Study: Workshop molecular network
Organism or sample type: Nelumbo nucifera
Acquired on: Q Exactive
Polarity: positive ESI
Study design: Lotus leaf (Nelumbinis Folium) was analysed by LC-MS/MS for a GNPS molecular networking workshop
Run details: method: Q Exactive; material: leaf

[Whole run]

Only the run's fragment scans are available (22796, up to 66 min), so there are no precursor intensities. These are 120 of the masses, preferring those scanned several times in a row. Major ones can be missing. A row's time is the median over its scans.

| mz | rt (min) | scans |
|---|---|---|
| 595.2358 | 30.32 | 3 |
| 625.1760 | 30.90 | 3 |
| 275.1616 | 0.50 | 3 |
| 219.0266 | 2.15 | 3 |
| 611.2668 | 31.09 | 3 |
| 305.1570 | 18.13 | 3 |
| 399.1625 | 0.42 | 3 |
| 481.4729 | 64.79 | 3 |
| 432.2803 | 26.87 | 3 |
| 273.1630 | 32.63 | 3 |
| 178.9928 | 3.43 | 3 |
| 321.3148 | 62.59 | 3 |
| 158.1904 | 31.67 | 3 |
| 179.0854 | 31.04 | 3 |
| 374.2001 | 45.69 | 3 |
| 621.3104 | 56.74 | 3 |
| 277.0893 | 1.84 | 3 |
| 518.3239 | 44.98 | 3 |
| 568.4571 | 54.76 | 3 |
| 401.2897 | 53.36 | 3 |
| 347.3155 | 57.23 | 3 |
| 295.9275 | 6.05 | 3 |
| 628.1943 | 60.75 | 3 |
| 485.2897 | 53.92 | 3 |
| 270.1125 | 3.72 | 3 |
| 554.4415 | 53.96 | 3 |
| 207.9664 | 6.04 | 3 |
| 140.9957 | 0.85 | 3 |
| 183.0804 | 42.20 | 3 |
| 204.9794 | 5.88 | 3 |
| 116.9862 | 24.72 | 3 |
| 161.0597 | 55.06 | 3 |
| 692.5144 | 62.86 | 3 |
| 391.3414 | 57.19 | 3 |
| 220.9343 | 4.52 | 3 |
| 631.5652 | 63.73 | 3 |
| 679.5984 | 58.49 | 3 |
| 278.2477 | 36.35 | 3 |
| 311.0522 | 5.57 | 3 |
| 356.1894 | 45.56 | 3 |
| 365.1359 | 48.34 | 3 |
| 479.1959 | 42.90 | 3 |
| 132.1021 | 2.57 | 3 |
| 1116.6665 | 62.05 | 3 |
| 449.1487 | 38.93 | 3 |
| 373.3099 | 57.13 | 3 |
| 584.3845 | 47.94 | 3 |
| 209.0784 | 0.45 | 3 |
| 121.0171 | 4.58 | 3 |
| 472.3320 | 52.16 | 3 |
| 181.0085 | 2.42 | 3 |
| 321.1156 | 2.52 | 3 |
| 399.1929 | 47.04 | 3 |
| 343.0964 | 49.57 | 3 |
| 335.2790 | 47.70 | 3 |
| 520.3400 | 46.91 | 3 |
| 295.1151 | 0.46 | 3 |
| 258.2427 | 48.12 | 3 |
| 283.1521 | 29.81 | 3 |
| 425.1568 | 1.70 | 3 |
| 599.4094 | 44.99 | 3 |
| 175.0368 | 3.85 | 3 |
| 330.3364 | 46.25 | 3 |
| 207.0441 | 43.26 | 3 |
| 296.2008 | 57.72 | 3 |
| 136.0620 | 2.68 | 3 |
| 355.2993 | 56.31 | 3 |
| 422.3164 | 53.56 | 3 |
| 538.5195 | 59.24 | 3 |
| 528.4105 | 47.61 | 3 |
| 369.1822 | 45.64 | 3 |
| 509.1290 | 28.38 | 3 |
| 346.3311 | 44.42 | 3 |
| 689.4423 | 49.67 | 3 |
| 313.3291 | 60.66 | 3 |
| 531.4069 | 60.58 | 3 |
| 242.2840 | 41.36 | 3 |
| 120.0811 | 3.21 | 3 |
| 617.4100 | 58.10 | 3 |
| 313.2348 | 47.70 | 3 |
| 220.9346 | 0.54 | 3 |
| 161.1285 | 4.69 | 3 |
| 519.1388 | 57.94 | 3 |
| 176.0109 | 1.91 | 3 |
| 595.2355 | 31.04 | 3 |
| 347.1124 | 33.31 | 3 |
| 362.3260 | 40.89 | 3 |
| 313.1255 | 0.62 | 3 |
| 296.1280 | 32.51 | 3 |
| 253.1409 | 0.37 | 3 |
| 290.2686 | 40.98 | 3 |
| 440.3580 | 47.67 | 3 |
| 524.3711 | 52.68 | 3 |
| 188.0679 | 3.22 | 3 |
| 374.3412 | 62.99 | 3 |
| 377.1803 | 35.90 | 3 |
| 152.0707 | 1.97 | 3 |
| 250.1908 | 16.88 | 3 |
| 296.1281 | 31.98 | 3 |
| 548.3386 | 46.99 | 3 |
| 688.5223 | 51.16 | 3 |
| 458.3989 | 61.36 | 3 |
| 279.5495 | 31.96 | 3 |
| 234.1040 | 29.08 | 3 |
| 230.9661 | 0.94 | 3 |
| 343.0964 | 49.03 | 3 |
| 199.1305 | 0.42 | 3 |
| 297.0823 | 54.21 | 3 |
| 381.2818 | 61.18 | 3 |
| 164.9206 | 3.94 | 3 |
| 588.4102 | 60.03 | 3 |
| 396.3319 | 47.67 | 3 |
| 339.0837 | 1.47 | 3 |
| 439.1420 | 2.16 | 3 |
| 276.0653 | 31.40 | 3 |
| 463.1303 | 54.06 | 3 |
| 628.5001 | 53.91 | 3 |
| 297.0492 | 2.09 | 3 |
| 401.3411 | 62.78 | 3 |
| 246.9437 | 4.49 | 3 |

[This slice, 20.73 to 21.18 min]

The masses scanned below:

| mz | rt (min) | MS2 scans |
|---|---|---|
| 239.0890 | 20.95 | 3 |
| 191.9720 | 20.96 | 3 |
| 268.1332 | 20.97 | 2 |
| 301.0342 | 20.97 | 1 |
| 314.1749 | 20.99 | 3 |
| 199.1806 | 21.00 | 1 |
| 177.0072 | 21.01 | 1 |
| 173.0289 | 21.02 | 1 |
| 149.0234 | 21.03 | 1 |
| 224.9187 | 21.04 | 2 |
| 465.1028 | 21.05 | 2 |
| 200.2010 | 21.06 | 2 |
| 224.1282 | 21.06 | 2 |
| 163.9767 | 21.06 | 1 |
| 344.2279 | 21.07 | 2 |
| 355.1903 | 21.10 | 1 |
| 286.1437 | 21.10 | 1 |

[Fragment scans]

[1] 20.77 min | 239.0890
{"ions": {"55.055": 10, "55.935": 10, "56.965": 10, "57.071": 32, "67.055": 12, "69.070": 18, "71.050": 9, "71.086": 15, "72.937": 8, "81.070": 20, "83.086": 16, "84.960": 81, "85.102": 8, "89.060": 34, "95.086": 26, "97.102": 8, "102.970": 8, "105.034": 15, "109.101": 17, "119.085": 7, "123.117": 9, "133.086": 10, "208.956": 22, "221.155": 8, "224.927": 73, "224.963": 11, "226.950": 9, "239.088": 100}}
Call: Ion formula probably C10H16NaO5+. The call may need more than this one scan.
Assigned peaks: 55.055 C4H7+ | 57.071 C4H9+ | 67.055 C5H7+ | 69.070 C5H9+ | 71.050 C4H7O+ | 71.086 C5H11+ | 81.070 C6H9+ | 83.086 C6H11+ | 85.102 C6H13+ | 89.060 C4H9O2+ | 95.086 C7H11+ | 97.102 C7H13+ | 105.034 C7H5O+ | 109.101 C8H13+ | 119.085 C9H11+ | 133.086 C6H13O3+ | 239.088 C10H16NaO5+ (precursor)

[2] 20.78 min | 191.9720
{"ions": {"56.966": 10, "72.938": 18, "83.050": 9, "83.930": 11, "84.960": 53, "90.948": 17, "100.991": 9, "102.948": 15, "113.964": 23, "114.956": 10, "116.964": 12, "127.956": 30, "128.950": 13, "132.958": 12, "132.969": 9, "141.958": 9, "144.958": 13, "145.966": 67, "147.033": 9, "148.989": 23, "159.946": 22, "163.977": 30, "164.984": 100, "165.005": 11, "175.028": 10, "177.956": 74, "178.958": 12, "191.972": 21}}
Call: Likely inorganic or metal-containing ion.

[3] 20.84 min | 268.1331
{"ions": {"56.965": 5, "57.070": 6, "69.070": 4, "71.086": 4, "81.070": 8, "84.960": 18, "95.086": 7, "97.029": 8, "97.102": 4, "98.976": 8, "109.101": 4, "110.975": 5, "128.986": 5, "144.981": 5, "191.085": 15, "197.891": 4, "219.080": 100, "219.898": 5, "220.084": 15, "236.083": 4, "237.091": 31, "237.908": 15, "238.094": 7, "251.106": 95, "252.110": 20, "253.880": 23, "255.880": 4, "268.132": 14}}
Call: Composition C17H18NO2+; not identified further.
Assigned peaks: 57.070 C4H9+ | 81.070 C6H9+ | 95.086 C7H11+ | 97.029 C5H5O2+ | 191.085 C15H11+ | 219.080 C16H11O+ | 237.091 C16H13O2+ | 251.106 C17H15O2+ | 268.132 C17H18NO2+ (precursor)

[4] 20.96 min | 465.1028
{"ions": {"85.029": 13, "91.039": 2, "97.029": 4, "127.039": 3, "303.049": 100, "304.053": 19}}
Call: Hyperoside, C21H20O12, [M+H]+, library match (level 2). SMILES O=c1c(OC2OC(CO)C(O)C(O)C2O)c(-c2ccc(O)c(O)c2)oc2cc(O)cc(O)c12 The spectrum does not separate it from Isoquercitroside (O=c1c(OC2OC(C(O)CO)C(O)C2O)c(-c2ccc(O)c(O)c2)oc2cc(O)cc(O)c12). (Phenylpropanoids and polyketides > Flavonoids).
Assigned peaks: 85.029 C4H5O2+ | 91.039 C3H7O3+ | 97.029 C5H5O2+ | 303.049 C15H11O7+

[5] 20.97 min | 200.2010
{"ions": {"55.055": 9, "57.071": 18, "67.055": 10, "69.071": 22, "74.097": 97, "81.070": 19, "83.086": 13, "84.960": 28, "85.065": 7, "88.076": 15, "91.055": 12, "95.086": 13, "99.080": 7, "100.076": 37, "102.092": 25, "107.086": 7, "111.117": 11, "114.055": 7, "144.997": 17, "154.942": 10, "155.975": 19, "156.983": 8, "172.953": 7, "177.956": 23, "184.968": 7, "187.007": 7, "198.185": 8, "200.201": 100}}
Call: Composition C12H26NO+; not identified further.
Assigned peaks: 55.055 C4H7+ | 57.071 C4H9+ | 67.055 C5H7+ | 69.071 C5H9+ | 81.070 C6H9+ | 83.086 C6H11+ | 85.065 C5H9O+ | 95.086 C7H11+ | 99.080 C6H11O+ | 107.086 C8H11+ | 111.117 C8H15+ | 200.201 C12H26NO+ (precursor)

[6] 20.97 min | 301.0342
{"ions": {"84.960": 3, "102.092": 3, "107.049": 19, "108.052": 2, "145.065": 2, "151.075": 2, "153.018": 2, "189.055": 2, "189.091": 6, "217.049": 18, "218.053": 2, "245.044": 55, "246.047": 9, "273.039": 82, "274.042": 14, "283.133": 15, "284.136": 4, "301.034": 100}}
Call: Composition C15H9O7+; not identified further.
Assigned peaks: 217.049 C12H9O4+ | 245.044 C13H9O5+ | 273.039 C14H9O6+ | 301.034 C15H9O7+ (precursor)
Chance of each structure for C15H8O7 [M+H]+: O=C1C=CC(c2oc3cc(O)cc(O)c3c(=O)c2O)=CC1=O, p=14% | Demethylwedelolactone, O=c1oc2cc(O)cc(O)c2c2oc3cc(O)c(O)cc3c12, p=4% | none of these, p=82%

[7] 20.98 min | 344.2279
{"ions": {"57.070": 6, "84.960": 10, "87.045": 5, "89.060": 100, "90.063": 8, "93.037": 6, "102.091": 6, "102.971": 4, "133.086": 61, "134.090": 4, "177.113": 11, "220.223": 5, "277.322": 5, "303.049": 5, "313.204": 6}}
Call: [M+NH4]+ of C14H30O8: heptaethylene glycol, OCCOCCOCCOCCOCCOCCOCCO. Likely class: Organooxygen compounds.
Assigned peaks: 57.070 C4H9+ | 87.045 C4H7O2+ | 89.060 C4H9O2+ | 133.086 C6H13O3+ | 177.113 C8H17O4+
Chance of each structure for C14H30O8 [M+NH4]+: heptaethylene glycol, OCCOCCOCCOCCOCCOCCOCCO, p=92% | none of these, p=8%

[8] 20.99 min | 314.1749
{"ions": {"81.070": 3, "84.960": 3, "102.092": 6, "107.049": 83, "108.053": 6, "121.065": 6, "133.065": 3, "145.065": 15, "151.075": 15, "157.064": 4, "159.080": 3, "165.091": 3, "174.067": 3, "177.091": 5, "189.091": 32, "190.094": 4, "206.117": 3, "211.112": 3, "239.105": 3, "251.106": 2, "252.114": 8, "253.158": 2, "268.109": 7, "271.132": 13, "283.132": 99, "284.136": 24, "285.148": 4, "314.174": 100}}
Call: C19H23NO3, [M+H]+: Armepavine or an isomer (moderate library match). COc1cc2c(cc1OC)C(Cc1ccc(O)cc1)N(C)CC2. Belongs to Isoquinolines and derivatives.
Assigned peaks: 107.049 C7H7O+ | 121.065 C8H9O+ | 145.065 C10H9O+ | 151.075 C9H11O2+ | 177.091 C11H13O2+ | 189.091 C12H13O2+ | 206.117 C12H16NO2+ | 271.132 C17H19O3+ | 283.132 C18H19O3+ | 314.174 C19H24NO3+ (precursor)

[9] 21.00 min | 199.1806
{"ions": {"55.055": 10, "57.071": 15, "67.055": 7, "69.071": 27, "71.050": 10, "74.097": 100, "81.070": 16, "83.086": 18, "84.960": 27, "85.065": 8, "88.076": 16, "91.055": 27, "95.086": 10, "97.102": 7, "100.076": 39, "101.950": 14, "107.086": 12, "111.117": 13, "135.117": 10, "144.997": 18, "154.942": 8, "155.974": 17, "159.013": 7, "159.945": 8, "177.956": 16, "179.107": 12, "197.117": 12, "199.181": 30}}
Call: Ion formula probably C11H23N2O+. The call may need more than this one scan.
Assigned peaks: 55.055 C4H7+ | 57.071 C4H9+ | 67.055 C5H7+ | 69.071 C5H9+ | 71.050 C4H7O+ | 74.097 C4H12N+ | 81.070 C6H9+ | 83.086 C6H11+ | 85.065 C5H9O+ | 88.076 C4H10NO+ | 91.055 C7H7+ | 95.086 C7H11+ | 97.102 C7H13+ | 100.076 C5H10NO+ | 107.086 C8H11+ | 111.117 C8H15+ | 135.117 C10H15+ | 199.181 C11H23N2O+ (precursor)
Chance of each structure for C11H22N2O [M+H]+: 3-cyclohexyl-1,1-diethylurea, CCN(CC)C(=O)NC1CCCCC1, p=23% | none of these, p=77%

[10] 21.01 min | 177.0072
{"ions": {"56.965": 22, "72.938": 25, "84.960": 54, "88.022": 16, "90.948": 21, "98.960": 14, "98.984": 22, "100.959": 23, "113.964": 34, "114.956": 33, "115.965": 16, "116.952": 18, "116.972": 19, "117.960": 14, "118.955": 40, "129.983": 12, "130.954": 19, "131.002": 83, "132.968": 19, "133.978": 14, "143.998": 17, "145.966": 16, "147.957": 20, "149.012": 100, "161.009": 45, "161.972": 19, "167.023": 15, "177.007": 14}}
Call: Likely inorganic or metal-containing ion.

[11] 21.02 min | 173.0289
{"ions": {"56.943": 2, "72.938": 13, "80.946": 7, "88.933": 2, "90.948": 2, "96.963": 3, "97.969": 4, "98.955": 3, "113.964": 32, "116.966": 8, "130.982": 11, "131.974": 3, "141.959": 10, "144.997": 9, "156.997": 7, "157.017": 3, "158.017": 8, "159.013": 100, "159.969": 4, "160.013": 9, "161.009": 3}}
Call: Likely inorganic or metal-containing ion.

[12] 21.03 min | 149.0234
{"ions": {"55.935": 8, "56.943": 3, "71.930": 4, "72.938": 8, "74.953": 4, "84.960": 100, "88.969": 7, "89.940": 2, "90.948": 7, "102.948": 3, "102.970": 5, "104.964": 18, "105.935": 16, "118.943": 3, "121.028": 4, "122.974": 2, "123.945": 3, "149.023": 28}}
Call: Composition C8H5O3+; not identified further. Possibly formed in the source. Some main peaks are unassigned, so the spectrum may be mixed.

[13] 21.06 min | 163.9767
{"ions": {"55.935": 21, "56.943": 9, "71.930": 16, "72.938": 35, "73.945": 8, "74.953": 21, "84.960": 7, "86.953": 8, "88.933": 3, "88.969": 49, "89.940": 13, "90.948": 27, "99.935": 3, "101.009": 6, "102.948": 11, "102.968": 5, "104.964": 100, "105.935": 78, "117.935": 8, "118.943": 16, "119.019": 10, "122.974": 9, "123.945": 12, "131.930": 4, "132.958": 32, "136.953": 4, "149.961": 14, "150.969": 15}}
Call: Likely inorganic or metal-containing ion.

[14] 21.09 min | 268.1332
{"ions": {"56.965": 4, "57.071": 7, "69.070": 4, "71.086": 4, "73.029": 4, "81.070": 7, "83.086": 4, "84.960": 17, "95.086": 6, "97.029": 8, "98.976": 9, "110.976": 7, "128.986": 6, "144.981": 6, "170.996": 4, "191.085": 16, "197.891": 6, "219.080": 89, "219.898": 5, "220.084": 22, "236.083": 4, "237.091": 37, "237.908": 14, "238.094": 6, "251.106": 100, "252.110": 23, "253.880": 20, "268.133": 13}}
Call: Composition C17H18NO2+; not identified further.
Assigned peaks: 57.071 C4H9+ | 73.029 C3H5O2+ | 81.070 C6H9+ | 83.086 C6H11+ | 95.086 C7H11+ | 97.029 C5H5O2+ | 191.085 C15H11+ | 219.080 C16H11O+ | 237.091 C16H13O2+ | 251.106 C17H15O2+ | 268.133 C17H18NO2+ (precursor)

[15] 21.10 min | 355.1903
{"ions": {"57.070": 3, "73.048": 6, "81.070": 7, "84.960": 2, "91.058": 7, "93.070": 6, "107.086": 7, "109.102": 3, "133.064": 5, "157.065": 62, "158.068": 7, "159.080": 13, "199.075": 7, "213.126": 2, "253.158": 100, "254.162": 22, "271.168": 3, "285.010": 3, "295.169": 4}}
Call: Ion C22H27O4+, likely [M+H]+ of C22H26O4; structure open. Likely class: Steroids and steroid derivatives.
Assigned peaks: 81.070 C6H9+ | 93.070 C7H9+ | 107.086 C8H11+ | 133.064 C9H9O+ | 157.065 C11H9O+ | 159.080 C11H11O+ | 199.075 C13H11O2+ | 253.158 C18H21O+ | 295.169 C20H23O2+
Chance of each structure for C22H26O4 [M+H]+: CC(=O)Oc1ccc2c(c1)CCC1C2=CCC2(C)C(OC(C)=O)CCC12, p=37% | none of these, p=63%

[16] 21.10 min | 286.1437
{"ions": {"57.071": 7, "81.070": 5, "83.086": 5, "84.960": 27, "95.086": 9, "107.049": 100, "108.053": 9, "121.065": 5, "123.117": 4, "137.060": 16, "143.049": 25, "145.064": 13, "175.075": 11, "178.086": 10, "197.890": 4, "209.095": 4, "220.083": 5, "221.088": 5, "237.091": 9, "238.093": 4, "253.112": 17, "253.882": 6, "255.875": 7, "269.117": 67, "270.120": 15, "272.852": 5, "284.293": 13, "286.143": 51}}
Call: Ion C17H20NO3+, likely [M+H]+ of C17H19NO3; structure open. Likely class: Isoquinolines and derivatives.
Assigned peaks: 57.071 C4H9+ | 81.070 C6H9+ | 83.086 C6H11+ | 95.086 C7H11+ | 107.049 C7H7O+ | 121.065 C8H9O+ | 123.117 C9H15+ | 137.060 C8H9O2+ | 143.049 C10H7O+ | 145.064 C10H9O+ | 175.075 C11H11O2+ | 178.086 C10H12NO2+ | 237.091 C16H13O2+ | 269.117 C17H17O3+ | 286.143 C17H20NO3+ (precursor)
Chance of each structure for C17H19NO3 [M+H]+: COc1cc2c(cc1O)CCNC2Cc1ccc(O)cc1, p=21% | Coclaurine, COc1cc2c(cc1O)C(Cc1ccc(O)cc1)NCC2, p=20% | none of these, p=59%

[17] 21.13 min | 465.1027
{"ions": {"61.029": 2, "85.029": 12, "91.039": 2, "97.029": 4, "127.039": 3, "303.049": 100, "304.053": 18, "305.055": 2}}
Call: Level 2: Hyperoside | C21H20O12 | [M+H]+ | O=c1c(OC2OC(CO)C(O)C(O)C2O)c(-c2ccc(O)c(O)c2)oc2cc(O)cc(O)c12 The spectrum does not separate it from Isoquercitroside (O=c1c(OC2OC(C(O)CO)C(O)C2O)c(-c2ccc(O)c(O)c2)oc2cc(O)cc(O)c12). Compound class: Phenylpropanoids and polyketides / Flavonoids.
Assigned peaks: 85.029 C4H5O2+ | 91.039 C3H7O3+ | 97.029 C5H5O2+ | 303.049 C15H11O7+

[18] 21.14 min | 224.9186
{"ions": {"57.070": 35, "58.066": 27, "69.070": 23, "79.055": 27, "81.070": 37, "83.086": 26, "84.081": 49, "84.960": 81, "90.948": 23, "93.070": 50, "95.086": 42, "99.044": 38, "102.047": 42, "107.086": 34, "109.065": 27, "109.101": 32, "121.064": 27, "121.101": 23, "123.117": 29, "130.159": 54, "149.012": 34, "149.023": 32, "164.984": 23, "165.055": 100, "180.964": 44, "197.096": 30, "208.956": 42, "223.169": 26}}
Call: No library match. Formula: undetermined.

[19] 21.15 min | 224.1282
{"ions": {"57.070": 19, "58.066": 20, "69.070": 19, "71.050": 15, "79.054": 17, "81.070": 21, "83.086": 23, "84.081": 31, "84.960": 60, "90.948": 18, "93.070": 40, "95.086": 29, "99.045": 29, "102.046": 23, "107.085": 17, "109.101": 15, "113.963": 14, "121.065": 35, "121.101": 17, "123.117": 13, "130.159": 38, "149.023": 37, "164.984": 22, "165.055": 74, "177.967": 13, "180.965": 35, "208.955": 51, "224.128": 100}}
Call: Ion formula probably C12H18NO3+.
Assigned peaks: 57.070 C4H9+ | 69.070 C5H9+ | 71.050 C4H7O+ | 79.054 C6H7+ | 81.070 C6H9+ | 83.086 C6H11+ | 93.070 C7H9+ | 95.086 C7H11+ | 99.045 C5H7O2+ | 102.046 C8H6+• | 107.085 C8H11+ | 109.101 C8H13+ | 121.065 C8H9O+ | 121.101 C9H13+ | 123.117 C9H15+ | 165.055 C9H9O3+ | 224.128 C12H18NO3+ (precursor)

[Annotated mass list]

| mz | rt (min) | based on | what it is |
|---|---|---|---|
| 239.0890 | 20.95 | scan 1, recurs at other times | tentatively C10H16NaO5+ (perhaps background, or a peak's tail) |
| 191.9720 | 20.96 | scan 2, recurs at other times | probably an inorganic or metal-containing ion (perhaps background, or a peak's tail) |
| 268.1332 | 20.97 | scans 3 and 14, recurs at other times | C17H18NO2+ (perhaps background, or a peak's tail) |
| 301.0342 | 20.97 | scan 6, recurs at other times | C15H9O7+ (perhaps background, or a peak's tail) |
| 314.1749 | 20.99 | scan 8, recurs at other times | tentatively Armepavine or an isomer, C19H23NO3 [M+H]+ (perhaps background, or a peak's tail) |
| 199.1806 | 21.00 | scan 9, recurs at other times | tentatively C11H23N2O+ (perhaps background, or a peak's tail) |
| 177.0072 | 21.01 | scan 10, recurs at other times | probably an inorganic or metal-containing ion (perhaps background, or a peak's tail) |
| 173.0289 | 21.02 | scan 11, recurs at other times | probably an inorganic or metal-containing ion (perhaps background, or a peak's tail) |
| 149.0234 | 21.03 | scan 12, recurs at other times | probably C8H5O3+ (the spectrum may be mixed) (perhaps background, or a peak's tail) |
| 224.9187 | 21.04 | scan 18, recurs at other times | no label (perhaps background, or a peak's tail) |
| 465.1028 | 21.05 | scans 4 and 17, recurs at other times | putatively Hyperoside or an isomer, C21H20O12 [M+H]+ (perhaps background, or a peak's tail) |
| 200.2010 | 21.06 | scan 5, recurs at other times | C12H26NO+ (perhaps background, or a peak's tail) |
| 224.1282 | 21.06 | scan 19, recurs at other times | tentatively C12H18NO3+ (perhaps background, or a peak's tail) |
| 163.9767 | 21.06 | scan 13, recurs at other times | probably an inorganic or metal-containing ion (perhaps background, or a peak's tail) |
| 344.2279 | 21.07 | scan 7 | heptaethylene glycol, C14H30O8 [M+NH4]+, usually a lab contaminant |
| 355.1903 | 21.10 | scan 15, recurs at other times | probably C22H26O4 [M+H]+ (perhaps background, or a peak's tail) |
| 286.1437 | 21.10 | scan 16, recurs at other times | probably C17H19NO3 [M+H]+ (perhaps background, or a peak's tail) |